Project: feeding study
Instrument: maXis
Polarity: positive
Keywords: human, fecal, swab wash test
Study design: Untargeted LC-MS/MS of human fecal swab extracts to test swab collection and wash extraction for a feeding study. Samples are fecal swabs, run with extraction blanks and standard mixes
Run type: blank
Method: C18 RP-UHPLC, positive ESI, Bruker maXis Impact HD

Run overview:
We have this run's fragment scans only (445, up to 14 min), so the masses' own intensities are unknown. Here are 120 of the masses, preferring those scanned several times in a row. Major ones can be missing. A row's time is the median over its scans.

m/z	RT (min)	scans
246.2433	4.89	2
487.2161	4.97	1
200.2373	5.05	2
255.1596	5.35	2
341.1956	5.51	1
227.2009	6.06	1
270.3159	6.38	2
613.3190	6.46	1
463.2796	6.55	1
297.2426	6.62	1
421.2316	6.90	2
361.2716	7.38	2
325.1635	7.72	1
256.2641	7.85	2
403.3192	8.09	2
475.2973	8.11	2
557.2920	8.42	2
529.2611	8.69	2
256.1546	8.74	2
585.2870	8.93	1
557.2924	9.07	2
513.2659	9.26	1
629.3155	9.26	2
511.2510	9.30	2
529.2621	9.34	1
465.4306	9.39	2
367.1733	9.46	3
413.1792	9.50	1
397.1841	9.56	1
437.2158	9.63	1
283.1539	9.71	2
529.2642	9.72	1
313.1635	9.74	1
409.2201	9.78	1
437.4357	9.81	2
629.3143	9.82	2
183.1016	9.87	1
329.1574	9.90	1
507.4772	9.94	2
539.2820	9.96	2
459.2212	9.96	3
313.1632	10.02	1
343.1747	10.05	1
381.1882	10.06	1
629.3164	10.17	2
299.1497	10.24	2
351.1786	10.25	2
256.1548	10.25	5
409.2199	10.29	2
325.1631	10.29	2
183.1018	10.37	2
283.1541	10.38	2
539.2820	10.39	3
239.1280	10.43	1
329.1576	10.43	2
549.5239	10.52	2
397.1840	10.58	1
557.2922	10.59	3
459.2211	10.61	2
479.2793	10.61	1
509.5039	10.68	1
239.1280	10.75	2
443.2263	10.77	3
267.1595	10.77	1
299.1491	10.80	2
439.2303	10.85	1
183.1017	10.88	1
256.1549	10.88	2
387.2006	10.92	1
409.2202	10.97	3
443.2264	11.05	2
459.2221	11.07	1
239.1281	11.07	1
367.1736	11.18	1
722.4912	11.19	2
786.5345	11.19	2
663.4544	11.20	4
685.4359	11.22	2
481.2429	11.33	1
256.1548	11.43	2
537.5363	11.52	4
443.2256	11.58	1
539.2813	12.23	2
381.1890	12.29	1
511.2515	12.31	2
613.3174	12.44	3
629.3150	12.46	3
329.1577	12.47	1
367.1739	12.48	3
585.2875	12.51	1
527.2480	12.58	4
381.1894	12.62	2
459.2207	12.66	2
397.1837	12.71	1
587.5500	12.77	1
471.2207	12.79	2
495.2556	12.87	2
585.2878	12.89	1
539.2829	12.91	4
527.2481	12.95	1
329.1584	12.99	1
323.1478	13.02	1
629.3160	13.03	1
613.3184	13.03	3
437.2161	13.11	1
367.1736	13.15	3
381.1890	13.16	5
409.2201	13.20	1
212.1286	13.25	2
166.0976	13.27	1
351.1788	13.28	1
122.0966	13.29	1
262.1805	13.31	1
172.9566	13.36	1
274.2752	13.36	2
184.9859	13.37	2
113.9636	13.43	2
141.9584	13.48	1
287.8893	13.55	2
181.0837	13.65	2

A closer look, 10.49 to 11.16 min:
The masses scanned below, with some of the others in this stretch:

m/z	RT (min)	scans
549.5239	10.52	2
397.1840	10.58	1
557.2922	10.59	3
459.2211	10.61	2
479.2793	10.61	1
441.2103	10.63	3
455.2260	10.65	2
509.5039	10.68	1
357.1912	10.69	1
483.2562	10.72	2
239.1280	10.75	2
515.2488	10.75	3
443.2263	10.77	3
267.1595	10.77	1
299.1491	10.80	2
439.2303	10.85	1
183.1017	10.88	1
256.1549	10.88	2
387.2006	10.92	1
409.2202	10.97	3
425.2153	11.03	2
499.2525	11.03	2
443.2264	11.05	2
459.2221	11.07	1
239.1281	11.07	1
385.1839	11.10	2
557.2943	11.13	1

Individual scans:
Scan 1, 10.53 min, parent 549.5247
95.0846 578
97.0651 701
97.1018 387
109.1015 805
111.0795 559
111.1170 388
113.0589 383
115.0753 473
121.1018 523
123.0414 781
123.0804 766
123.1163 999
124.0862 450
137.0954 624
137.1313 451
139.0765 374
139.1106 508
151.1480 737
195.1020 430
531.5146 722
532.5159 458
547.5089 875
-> Precursor ion composition C36H69O3+; no structure assigned.
Peak assignments: 95.0846: C7H11+ | 97.0651: C6H9O+ | 97.1018: C7H13+ | 109.1015: C8H13+ | 111.0795: C7H11O+ | 111.1170: C8H15+ | 113.0589: C6H9O2+ | 115.0753: C6H11O2+ | 137.1313: C10H17+ | 139.0765: C8H11O2+ | 139.1106: C9H15O+ | 151.1480: C11H19+ | 531.5146: C36H67O2+

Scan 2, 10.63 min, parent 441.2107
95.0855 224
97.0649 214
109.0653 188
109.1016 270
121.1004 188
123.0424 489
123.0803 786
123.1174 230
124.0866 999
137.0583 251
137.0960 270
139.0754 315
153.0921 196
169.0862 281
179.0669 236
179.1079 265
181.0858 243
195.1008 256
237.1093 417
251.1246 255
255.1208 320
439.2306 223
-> Best ion formula, uncertain: C20H34NaO9+. This scan alone may not settle the call. Confidence 0.72.
Peak assignments: 95.0855: C7H11+ | 97.0649: C6H9O+ | 109.0653: C7H9O+ | 109.1016: C8H13+ | 139.0754: C8H11O2+ | 153.0921: C9H13O2+ | 169.0862: C9H13O3+

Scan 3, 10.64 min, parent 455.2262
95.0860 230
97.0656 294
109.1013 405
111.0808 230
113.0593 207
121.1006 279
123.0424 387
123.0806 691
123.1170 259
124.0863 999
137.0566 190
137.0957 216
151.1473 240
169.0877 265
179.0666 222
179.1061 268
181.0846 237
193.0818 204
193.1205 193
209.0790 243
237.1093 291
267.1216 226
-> Ion C21H36NaO9+, likely [M+Na]+ of C21H36O9; structure open. This scan alone may not settle the call. Confidence 0.83.
Peak assignments: 95.0860: C7H11+ | 97.0656: C6H9O+ | 109.1013: C8H13+ | 111.0808: C7H11O+ | 113.0593: C6H9O2+ | 169.0877: C9H13O3+

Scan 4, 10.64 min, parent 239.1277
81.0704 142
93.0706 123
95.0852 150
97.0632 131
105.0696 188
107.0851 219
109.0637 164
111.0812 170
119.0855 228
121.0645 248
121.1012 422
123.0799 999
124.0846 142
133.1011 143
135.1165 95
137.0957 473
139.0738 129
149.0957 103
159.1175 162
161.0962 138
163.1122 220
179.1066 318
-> Ion formula C13H19O4+; adduct and structure open. Confidence 0.96.
Peak assignments: 81.0704: C6H9+ | 93.0706: C7H9+ | 95.0852: C7H11+ | 97.0632: C6H9O+ | 105.0696: C8H9+ | 107.0851: C8H11+ | 109.0637: C7H9O+ | 111.0812: C7H11O+ | 119.0855: C9H11+ | 133.1011: C10H13+ | 135.1165: C10H15+ | 139.0738: C8H11O2+ | 149.0957: C10H13O+ | 159.1175: C12H15+ | 161.0962: C11H13O+ | 163.1122: C11H15O+
Structure candidates for C13H18O4 [M+H]+, most likely first: CC12C=CC3(OO1)C(C)(C)CCC(=O)C3(C)O2, p=0.13 | something else, p=0.87

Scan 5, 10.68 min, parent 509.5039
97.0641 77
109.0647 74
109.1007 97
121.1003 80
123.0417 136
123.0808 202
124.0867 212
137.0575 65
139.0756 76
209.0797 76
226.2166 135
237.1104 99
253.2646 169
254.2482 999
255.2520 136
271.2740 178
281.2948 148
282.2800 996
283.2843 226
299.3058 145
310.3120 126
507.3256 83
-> Ion C32H65N2O2+, likely [M+H]+ of C32H64N2O2; structure open. Confidence 0.88. Class: Fatty Acyls.
Peak assignments: 97.0641: C6H9O+ | 109.0647: C7H9O+ | 109.1007: C8H13+ | 139.0756: C8H11O2+ | 226.2166: C14H28NO+ | 253.2646: C16H33N2+ | 254.2482: C16H32NO+ | 271.2740: C16H35N2O+ | 281.2948: C18H37N2+ | 282.2800: C18H36NO+ | 299.3058: C18H39N2O+ | 310.3120: C20H40NO+
Structure candidates for C32H64N2O2 [M+H]+, most likely first: N-[2-(tetradecanoylamino)ethyl]hexadecanamide, CCCCCCCCCCCCCCCC(=O)NCCNC(=O)CCCCCCCCCCCCC, p=0.50 | something else, p=0.50

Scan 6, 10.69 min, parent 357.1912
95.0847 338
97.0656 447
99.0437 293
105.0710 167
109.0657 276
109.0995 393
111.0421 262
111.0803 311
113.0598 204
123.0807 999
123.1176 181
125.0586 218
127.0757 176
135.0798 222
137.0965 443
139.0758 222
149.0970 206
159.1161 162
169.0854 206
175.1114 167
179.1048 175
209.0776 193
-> Best ion formula, uncertain: C18H29O7+. This spectrum alone may not be enough to confirm it. Confidence 0.67.
Peak assignments: 95.0847: C7H11+ | 97.0656: C6H9O+ | 99.0437: C5H7O2+ | 105.0710: C8H9+ | 109.0657: C7H9O+ | 109.0995: C8H13+ | 111.0803: C7H11O+ | 113.0598: C6H9O2+ | 125.0586: C7H9O2+ | 127.0757: C7H11O2+ | 135.0798: C9H11O+ | 139.0758: C8H11O2+ | 149.0970: C10H13O+ | 159.1161: C12H15+ | 169.0854: C9H13O3+ | 175.1114: C12H15O+

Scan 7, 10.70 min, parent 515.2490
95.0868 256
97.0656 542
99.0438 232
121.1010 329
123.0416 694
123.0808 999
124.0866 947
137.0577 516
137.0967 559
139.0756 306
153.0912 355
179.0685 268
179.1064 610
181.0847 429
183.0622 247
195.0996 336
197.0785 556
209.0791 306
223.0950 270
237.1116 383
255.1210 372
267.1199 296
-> Best ion formula, uncertain: C21H35N6O9+. This spectrum alone may not be enough to confirm it. Confidence 0.73.
Peak assignments: 95.0868: C7H11+ | 97.0656: C6H9O+ | 99.0438: C5H7O2+ | 124.0866: C6H10N3+ | 139.0756: C8H11O2+ | 153.0912: C9H13O2+

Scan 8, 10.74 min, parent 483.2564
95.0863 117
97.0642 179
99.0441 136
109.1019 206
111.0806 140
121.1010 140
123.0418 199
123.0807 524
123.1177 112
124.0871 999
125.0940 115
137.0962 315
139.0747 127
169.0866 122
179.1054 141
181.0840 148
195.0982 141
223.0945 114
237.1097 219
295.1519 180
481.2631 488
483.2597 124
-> By mass alone: 109.1019 C8H13+, 95.0863 C7H11+. No formula scored well. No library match.

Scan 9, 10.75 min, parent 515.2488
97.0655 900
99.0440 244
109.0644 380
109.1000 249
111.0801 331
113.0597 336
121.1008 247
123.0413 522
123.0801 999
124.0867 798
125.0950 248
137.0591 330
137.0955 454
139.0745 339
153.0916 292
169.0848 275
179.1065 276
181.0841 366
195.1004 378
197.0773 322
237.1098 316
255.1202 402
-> Best ion formula, uncertain: C21H35N6O9+. This spectrum alone may not be enough to confirm it. Confidence 0.66.
Peak assignments: 97.0655: C6H9O+ | 99.0440: C5H7O2+ | 109.0644: C7H9O+ | 109.1000: C8H13+ | 111.0801: C7H11O+ | 113.0597: C6H9O2+ | 124.0867: C6H10N3+ | 139.0745: C8H11O2+ | 153.0916: C9H13O2+

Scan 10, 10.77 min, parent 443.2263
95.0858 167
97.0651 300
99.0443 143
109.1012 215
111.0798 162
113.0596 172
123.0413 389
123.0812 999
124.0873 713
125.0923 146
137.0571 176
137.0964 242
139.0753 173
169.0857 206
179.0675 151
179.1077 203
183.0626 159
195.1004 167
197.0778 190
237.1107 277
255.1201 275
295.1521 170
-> Best ion formula, uncertain: C20H36NaO9+. This scan alone may not settle the call. Confidence 0.68.
Peak assignments: 95.0858: C7H11+ | 97.0651: C6H9O+ | 99.0443: C5H7O2+ | 109.1012: C8H13+ | 111.0798: C7H11O+ | 113.0596: C6H9O2+ | 139.0753: C8H11O2+ | 169.0857: C9H13O3+

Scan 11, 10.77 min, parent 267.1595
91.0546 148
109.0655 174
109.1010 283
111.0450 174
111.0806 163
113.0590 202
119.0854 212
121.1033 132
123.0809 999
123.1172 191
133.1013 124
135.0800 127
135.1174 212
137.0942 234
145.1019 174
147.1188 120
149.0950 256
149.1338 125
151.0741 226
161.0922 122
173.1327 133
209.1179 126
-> Mass differences fit C5H8O4 to 135.1174. Ranked ion formulas (unconfirmed): C15H23O4+ 0.66. If C15H23O4+: peaks explained: 209.1179 C12H17O3+, 173.1327 C13H17+, 151.0741 C9H11O2+, 149.1338 C11H17+, 149.0950 C10H13O+, 145.1019 C11H13+, 135.1174 C10H15+, 135.0800 C9H11O+, 133.1013 C10H13+, 119.0854 C9H11+, 113.0590 C6H9O2+, 111.0806 C7H11O+, 111.0450 C6H7O2+, 109.1010 C8H13+, 109.0655 C7H9O+, 91.0546 C7H7+. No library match. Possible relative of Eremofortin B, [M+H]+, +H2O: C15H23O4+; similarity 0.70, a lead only.

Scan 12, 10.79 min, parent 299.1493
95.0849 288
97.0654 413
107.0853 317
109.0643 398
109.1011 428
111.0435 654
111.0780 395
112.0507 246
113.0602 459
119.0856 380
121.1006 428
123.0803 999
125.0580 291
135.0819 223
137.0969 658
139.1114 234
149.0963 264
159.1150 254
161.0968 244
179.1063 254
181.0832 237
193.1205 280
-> Best ion formula, uncertain: C15H23O6+. Confidence 0.75.
Peak assignments: 95.0849: C7H11+ | 97.0654: C6H9O+ | 107.0853: C8H11+ | 109.0643: C7H9O+ | 109.1011: C8H13+ | 111.0435: C6H7O2+ | 113.0602: C6H9O2+ | 119.0856: C9H11+ | 125.0580: C7H9O2+ | 135.0819: C9H11O+ | 139.1114: C9H15O+ | 149.0963: C10H13O+ | 161.0968: C11H13O+ | 193.1205: C12H17O2+

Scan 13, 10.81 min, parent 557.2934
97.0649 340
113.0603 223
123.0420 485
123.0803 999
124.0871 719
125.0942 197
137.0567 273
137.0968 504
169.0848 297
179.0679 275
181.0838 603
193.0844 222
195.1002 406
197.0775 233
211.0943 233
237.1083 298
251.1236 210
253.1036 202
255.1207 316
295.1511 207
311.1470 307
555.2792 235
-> Ranked ion formulas (unconfirmed): C26H46NaO11+ 0.13. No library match.

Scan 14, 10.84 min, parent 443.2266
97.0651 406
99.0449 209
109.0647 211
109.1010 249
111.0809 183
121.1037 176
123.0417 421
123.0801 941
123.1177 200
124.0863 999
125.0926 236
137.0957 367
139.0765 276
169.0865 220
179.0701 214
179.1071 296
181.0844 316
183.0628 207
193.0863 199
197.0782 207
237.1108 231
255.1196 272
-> Best ion formula, uncertain: C22H35O9+. This spectrum alone may not be enough to confirm it. Confidence 0.64.
Peak assignments: 97.0651: C6H9O+ | 99.0449: C5H7O2+ | 109.0647: C7H9O+ | 109.1010: C8H13+ | 111.0809: C7H11O+ | 139.0765: C8H11O2+ | 169.0865: C9H13O3+

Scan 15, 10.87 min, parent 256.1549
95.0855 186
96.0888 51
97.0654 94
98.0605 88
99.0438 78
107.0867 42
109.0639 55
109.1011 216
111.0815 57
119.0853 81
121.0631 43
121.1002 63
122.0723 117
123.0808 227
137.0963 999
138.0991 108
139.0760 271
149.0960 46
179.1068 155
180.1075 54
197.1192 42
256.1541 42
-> Ion formula C13H22NO4+; adduct and structure open. Confidence 0.97.
Peak assignments: 95.0855: C7H11+ | 97.0654: C6H9O+ | 98.0605: C5H8NO+ | 99.0438: C5H7O2+ | 107.0867: C8H11+ | 109.0639: C7H9O+ | 109.1011: C8H13+ | 111.0815: C7H11O+ | 119.0853: C9H11+ | 139.0760: C8H11O2+ | 149.0960: C10H13O+ | 197.1192: C11H17O3+ | 256.1541: precursor

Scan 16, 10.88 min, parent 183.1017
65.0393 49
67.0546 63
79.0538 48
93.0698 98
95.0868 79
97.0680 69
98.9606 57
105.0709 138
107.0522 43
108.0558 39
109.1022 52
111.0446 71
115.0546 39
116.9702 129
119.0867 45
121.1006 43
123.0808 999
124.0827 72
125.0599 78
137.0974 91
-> Ion formula C10H15O3+; adduct and structure open. Confidence 0.99.
Peak assignments: 65.0393: C5H5+ | 67.0546: C5H7+ | 79.0538: C6H7+ | 93.0698: C7H9+ | 95.0868: C7H11+ | 105.0709: C8H9+ | 109.1022: C8H13+ | 111.0446: C6H7O2+ | 119.0867: C9H11+ | 125.0599: C7H9O2+

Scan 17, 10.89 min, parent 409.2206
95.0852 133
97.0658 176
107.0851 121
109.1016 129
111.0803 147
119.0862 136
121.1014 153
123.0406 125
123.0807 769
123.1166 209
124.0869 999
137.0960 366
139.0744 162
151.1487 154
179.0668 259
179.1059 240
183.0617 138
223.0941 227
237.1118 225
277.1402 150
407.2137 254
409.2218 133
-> Best ion formula, uncertain: C20H34NaO7+. This spectrum alone may not be enough to confirm it. Confidence 0.59.
Peak assignments: 95.0852: C7H11+ | 97.0658: C6H9O+ | 107.0851: C8H11+ | 109.1016: C8H13+ | 111.0803: C7H11O+ | 119.0862: C9H11+ | 151.1487: C11H19+ | 223.0941: C10H16NaO4+ | 277.1402: C14H22NaO4+ | 409.2218: precursor

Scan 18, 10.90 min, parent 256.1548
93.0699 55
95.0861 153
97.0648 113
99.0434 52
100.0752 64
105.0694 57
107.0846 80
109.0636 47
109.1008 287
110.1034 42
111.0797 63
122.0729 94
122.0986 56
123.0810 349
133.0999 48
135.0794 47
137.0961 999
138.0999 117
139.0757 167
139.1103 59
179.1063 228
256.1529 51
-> Ion formula C13H22NO4+; adduct and structure open. Confidence 0.97.
Peak assignments: 93.0699: C7H9+ | 95.0861: C7H11+ | 97.0648: C6H9O+ | 99.0434: C5H7O2+ | 100.0752: C5H10NO+ | 105.0694: C8H9+ | 107.0846: C8H11+ | 109.0636: C7H9O+ | 109.1008: C8H13+ | 111.0797: C7H11O+ | 133.0999: C10H13+ | 135.0794: C9H11O+ | 139.0757: C8H11O2+ | 139.1103: C9H15O+ | 256.1529: precursor

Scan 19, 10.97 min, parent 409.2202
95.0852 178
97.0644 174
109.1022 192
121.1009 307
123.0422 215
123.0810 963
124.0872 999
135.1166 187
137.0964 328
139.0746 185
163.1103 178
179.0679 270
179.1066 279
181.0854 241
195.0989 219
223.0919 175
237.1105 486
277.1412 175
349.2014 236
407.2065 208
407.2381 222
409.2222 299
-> Best ion formula, uncertain: C20H34NaO7+. This spectrum alone may not be enough to confirm it. Confidence 0.70.
Peak assignments: 95.0852: C7H11+ | 97.0644: C6H9O+ | 109.1022: C8H13+ | 135.1166: C10H15+ | 223.0919: C10H16NaO4+ | 277.1412: C14H22NaO4+ | 409.2222: precursor

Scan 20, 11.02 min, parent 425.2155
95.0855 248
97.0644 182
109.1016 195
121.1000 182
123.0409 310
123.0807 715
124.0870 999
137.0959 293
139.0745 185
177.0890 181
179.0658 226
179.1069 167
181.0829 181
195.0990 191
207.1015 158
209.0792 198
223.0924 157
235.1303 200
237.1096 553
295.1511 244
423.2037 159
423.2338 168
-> Best ion formula, uncertain: C20H34NaO8+. This spectrum alone may not be enough to confirm it. Confidence 0.68.
Peak assignments: 95.0855: C7H11+ | 97.0644: C6H9O+ | 109.1016: C8H13+ | 207.1015: C12H15O3+ | 223.0924: C10H16NaO4+

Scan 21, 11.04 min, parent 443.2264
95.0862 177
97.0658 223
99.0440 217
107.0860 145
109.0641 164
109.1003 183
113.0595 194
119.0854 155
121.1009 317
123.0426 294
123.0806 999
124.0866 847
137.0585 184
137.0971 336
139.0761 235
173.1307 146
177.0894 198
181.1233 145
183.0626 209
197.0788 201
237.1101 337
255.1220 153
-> By mass alone: 107.0860 C8H11+, 95.0862 C7H11+. Ranked ion formulas (unconfirmed): C22H35O9+ 0.44; C20H36NaO9+ 0.11. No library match.

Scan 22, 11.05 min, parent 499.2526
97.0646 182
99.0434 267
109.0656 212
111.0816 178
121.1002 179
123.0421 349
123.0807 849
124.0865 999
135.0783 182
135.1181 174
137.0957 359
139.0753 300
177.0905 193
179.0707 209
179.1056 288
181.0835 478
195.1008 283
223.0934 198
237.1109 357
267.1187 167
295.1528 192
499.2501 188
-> Best ion formula, uncertain: C23H40NaO10+. Confidence 0.56.
Peak assignments: 97.0646: C6H9O+ | 99.0434: C5H7O2+ | 109.0656: C7H9O+ | 111.0816: C7H11O+ | 135.0783: C7H12NaO+ | 135.1181: C10H15+ | 139.0753: C8H11O2+ | 223.0934: C10H16NaO4+ | 499.2501: precursor

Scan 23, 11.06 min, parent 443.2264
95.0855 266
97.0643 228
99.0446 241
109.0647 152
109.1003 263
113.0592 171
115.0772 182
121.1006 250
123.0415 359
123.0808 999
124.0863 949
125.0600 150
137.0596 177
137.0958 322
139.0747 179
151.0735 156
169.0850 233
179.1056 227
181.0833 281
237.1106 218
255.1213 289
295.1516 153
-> Ranked ion formulas (unconfirmed): C20H36NaO9+ 0.10. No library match.

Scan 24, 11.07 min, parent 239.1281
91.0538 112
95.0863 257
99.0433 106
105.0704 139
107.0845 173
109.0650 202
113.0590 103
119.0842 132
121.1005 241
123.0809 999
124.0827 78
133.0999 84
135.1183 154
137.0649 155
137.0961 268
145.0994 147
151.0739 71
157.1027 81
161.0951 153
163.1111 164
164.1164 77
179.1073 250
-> Ion formula C13H19O4+; adduct and structure open. Confidence 0.96.
Peak assignments: 91.0538: C7H7+ | 95.0863: C7H11+ | 99.0433: C5H7O2+ | 105.0704: C8H9+ | 107.0845: C8H11+ | 109.0650: C7H9O+ | 113.0590: C6H9O2+ | 119.0842: C9H11+ | 133.0999: C10H13+ | 135.1183: C10H15+ | 151.0739: C9H11O2+ | 157.1027: C12H13+ | 161.0951: C11H13O+ | 163.1111: C11H15O+
Structure candidates for C13H18O4 [M+H]+, most likely first: CC12C=CC3(OO1)C(C)(C)CCC(=O)C3(C)O2, p=0.12 | something else, p=0.88

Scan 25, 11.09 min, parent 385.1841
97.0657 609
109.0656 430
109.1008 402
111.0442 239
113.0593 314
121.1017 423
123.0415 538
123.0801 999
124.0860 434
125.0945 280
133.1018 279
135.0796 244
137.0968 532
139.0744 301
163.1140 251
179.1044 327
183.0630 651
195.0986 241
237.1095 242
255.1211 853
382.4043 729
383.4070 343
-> By mass alone: 133.1018 C10H13+. No formula scored well. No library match.

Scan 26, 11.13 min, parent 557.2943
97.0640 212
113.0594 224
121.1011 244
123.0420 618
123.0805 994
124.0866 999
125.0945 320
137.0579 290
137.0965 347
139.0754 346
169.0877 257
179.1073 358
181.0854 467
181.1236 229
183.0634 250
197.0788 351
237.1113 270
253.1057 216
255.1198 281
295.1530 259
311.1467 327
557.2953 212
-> Ranked ion formulas (unconfirmed): C26H46NaO11+ 0.13. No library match.

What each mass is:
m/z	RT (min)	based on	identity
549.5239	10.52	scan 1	C36H69O3+
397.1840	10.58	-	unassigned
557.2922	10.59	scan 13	unassigned
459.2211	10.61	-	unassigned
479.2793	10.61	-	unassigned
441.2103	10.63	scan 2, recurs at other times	tentatively C20H34NaO9+ (perhaps background, or a peak's tail)
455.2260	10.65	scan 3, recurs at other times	probably C21H36O9 [M+Na]+ (perhaps background, or a peak's tail)
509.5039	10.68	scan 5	probably C32H64N2O2 [M+H]+
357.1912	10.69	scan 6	tentatively C18H29O7+
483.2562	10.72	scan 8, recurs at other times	unassigned (perhaps background, or a peak's tail)
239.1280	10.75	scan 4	C13H19O4+
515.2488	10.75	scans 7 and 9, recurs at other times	tentatively C21H35N6O9+ (perhaps background, or a peak's tail)
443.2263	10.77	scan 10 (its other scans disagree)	tentatively C20H36NaO9+
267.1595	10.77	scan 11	unassigned
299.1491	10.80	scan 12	tentatively C15H23O6+
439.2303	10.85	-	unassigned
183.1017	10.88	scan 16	C10H15O3+
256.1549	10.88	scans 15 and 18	C13H22NO4+
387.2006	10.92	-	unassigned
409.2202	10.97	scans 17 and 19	tentatively C20H34NaO7+
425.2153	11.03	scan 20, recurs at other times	tentatively C20H34NaO8+ (perhaps background, or a peak's tail)
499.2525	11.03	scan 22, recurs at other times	tentatively C23H40NaO10+ (perhaps background, or a peak's tail)
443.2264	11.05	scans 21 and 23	unassigned
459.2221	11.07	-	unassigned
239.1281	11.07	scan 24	C13H19O4+
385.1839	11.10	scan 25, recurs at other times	unassigned (perhaps background, or a peak's tail)
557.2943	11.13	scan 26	unassigned